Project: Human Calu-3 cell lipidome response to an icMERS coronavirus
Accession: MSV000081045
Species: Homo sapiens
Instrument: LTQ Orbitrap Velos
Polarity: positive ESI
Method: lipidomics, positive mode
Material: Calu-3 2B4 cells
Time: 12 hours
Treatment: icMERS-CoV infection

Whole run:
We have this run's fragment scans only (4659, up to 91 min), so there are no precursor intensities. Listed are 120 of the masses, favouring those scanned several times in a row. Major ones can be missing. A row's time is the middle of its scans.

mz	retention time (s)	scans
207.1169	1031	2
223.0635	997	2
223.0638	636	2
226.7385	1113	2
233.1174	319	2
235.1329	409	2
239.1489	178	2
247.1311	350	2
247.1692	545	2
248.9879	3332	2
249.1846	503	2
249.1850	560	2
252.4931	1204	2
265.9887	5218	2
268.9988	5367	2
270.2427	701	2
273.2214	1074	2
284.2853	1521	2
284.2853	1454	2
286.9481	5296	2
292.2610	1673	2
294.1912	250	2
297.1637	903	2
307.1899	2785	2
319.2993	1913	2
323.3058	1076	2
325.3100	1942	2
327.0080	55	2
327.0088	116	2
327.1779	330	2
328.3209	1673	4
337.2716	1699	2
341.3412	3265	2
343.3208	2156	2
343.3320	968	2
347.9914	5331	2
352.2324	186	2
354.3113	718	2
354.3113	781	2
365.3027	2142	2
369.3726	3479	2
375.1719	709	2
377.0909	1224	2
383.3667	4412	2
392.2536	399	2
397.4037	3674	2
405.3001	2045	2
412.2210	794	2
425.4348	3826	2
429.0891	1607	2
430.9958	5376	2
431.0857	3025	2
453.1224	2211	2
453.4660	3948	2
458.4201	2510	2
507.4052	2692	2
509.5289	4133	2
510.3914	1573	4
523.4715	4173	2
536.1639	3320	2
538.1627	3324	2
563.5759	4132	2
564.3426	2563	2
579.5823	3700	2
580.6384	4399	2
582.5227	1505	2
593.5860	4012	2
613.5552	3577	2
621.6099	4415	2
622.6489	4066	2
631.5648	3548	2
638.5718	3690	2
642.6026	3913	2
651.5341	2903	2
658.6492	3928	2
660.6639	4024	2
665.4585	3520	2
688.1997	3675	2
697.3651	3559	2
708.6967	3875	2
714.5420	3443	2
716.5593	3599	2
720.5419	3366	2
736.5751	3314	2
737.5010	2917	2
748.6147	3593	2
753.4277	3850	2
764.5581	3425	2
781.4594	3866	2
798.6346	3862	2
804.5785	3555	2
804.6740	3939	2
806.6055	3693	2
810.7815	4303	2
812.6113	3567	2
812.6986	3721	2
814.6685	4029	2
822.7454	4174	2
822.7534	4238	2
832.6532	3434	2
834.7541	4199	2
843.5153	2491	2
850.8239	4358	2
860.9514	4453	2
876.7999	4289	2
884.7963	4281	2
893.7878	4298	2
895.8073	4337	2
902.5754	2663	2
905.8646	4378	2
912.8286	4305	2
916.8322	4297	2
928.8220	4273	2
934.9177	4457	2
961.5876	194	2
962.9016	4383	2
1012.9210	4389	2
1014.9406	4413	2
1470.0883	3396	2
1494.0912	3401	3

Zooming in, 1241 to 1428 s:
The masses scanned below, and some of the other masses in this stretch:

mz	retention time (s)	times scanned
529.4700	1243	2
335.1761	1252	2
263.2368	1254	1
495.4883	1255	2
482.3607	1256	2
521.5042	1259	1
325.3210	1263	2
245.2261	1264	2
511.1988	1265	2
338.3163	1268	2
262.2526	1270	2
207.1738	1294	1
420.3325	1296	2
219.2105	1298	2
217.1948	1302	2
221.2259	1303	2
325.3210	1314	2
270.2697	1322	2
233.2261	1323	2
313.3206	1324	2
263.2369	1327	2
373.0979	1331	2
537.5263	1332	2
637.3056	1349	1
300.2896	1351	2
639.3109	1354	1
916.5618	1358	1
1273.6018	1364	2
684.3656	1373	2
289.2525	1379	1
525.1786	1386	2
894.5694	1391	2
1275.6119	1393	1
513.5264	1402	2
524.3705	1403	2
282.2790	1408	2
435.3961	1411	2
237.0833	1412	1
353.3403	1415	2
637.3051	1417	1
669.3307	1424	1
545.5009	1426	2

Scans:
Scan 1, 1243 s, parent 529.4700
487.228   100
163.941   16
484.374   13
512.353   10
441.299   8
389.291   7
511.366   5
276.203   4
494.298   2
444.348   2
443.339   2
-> Ion formula probably C32H62N2NaO2+. Another ion of the same compound would help confirm this. Much of the strong signal is not assigned to this ion.

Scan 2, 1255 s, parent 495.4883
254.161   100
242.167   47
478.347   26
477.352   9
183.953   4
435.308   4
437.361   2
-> Ion formula probably C31H63N2O2+. A better scan would help confirm this. Much of the strong signal is not assigned to this ion.

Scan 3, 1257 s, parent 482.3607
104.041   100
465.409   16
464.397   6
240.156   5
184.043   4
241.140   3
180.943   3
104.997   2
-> The ion is C24H53NO6P+. A better scan would help confirm this.

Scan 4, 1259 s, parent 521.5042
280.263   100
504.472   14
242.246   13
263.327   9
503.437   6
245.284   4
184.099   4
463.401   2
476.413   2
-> Tentative formulas, best first: C33H65N2O2+ 0.27.

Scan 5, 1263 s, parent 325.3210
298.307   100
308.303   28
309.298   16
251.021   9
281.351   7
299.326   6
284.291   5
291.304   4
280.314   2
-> Ion formula probably C20H41N2O+. A better scan would help confirm this. Much of the strong signal is not assigned to this ion.

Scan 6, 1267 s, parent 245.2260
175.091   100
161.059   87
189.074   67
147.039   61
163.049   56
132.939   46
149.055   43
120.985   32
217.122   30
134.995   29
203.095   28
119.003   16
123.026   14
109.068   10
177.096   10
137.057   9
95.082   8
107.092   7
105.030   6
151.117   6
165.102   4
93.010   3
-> Ion formula probably C18H29+. Another ion of the same compound would help confirm this. Much of the strong signal is not assigned to this ion.

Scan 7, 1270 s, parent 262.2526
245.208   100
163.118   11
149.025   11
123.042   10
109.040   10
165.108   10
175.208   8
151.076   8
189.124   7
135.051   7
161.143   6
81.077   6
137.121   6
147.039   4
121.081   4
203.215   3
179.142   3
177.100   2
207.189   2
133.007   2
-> Ion formula probably C18H32N+. Much of the strong signal is not assigned to this ion.

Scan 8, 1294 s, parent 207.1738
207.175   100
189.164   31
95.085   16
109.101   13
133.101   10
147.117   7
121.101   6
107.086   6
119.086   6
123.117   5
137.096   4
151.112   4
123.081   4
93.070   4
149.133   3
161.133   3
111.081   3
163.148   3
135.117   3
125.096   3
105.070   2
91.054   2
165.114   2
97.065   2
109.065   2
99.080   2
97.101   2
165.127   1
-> Ion C14H23O+, likely [M+H]+ of C14H22O; structure open. Confidence 0.87.
Annotated peaks: 207.175 C14H23O+ precursor | 189.164 C14H21+ | 165.127 C11H17O+ | 163.148 C12H19+ | 161.133 C12H17+ | 151.112 C10H15O+ | 149.133 C11H17+ | 147.117 C11H15+ | 137.096 C9H13O+ | 135.117 C10H15+ | 133.101 C10H13+ | 125.096 C8H13O+ | 123.117 C9H15+ | 123.081 C8H11O+ | 121.101 C9H13+ | 119.086 C9H11+ | 111.081 C7H11O+ | 109.101 C8H13+ | 109.065 C7H9O+ | 107.086 C8H11+ | 105.070 C8H9+ | 99.080 C6H11O+ | 97.101 C7H13+ | 97.065 C6H9O+ | 95.085 C7H11+ | 93.070 C7H9+ | 91.054 C7H7+

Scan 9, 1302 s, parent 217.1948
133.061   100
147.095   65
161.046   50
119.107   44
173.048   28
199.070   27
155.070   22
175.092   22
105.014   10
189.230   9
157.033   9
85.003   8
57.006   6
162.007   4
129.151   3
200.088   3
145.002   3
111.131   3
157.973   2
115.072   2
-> The ion is C16H25+. A better scan would help confirm this. Much of the strong signal is not assigned to this ion.

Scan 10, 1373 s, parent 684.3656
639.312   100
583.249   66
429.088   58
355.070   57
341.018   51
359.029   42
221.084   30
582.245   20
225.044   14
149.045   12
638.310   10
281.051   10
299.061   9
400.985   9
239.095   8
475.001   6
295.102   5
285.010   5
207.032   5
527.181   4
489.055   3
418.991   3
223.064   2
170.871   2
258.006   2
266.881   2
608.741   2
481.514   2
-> Likely siloxane background ion. Confidence 0.95.

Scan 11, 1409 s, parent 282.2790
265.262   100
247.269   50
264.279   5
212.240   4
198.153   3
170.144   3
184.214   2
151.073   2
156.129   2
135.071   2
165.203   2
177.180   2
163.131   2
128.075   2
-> Ion formula probably C18H36NO+. Much of the strong signal is not assigned to this ion.

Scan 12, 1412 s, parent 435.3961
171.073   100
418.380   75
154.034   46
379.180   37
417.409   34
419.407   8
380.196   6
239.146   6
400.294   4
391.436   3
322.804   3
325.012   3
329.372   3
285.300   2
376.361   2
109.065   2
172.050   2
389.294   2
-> The ion is C27H51N2O2+. A better scan would help confirm this. Much of the strong signal is not assigned to this ion.

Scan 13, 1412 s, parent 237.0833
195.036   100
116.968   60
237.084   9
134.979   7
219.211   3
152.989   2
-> Likely inorganic or metal-containing ion. Confidence 0.93.

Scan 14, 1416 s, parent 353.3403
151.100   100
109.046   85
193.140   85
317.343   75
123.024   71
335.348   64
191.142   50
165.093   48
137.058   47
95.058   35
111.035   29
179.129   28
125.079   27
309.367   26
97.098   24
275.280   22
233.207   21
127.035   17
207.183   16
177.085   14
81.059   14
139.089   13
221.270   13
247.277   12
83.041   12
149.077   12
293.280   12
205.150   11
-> The ion is C23H45O2+. A better scan would help confirm this. Much of the strong signal is not assigned to this ion.

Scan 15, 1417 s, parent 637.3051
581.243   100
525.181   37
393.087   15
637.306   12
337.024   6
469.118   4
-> Precursor loses C4H8 to 581.243. Tentative formulas, best first: C29H49O15+ 0.73. Top candidate: [M+H]+ of C29H48O15. Under C29H49O15+: peaks explained: 581.243 C25H41O15+, 525.181 C21H33O15+, 393.087 C11H21O15+.

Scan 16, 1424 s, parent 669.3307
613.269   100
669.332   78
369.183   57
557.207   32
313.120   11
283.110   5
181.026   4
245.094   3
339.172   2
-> Precursor loses C4H8 to 613.269. Tentative formulas, best first: C41H46N2NaO5+ 0.21.

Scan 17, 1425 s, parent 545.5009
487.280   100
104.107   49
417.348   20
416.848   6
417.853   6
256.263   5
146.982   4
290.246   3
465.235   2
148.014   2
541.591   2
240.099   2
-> Ion formula probably C33H66N2NaO2+. Another ion of the same compound would help confirm this. Much of the strong signal is not assigned to this ion.

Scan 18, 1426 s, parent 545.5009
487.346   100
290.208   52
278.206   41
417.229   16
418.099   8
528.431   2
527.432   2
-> Ion formula probably C33H66N2NaO2+. Another ion of the same compound would help confirm this. Much of the strong signal is not assigned to this ion.

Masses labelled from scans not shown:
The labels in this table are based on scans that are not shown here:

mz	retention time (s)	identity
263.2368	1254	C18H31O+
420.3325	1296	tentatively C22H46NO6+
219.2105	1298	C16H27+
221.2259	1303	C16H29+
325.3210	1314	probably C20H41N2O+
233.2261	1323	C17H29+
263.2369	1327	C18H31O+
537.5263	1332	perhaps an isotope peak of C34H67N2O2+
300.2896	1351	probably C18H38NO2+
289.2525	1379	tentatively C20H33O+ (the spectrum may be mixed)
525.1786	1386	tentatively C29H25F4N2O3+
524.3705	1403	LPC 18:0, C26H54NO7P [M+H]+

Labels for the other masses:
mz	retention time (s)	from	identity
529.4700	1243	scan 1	tentatively C32H62N2NaO2+ (the spectrum may be mixed)
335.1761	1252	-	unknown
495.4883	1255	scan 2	tentatively C31H63N2O2+ (the spectrum may be mixed)
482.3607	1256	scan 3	probably C24H53NO6P+
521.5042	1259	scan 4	unknown
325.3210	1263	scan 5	tentatively C20H41N2O+ (the spectrum may be mixed)
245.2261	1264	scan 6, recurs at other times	tentatively C18H29+ (the spectrum may be mixed) (perhaps background, or a peak's tail)
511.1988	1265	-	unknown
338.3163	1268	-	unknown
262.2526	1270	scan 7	tentatively C18H32N+ (the spectrum may be mixed)
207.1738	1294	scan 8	probably C14H22O [M+H]+
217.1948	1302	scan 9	probably C16H25+ (the spectrum may be mixed)
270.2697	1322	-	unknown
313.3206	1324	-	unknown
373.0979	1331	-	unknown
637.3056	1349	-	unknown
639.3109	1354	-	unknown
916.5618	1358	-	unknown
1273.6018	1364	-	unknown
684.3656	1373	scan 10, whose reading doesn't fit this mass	unknown
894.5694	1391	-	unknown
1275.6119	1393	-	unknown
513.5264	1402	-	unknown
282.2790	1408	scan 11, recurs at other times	tentatively C18H36NO+ (the spectrum may be mixed) (perhaps background, or a peak's tail)
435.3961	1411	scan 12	probably C27H51N2O2+ (the spectrum may be mixed)
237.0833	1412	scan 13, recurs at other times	probably an inorganic or metal-containing ion (perhaps background, or a peak's tail)
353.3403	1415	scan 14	probably C23H45O2+ (the spectrum may be mixed)
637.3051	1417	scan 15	unknown
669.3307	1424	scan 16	unknown
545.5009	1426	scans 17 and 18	tentatively C33H66N2NaO2+ (the spectrum may be mixed)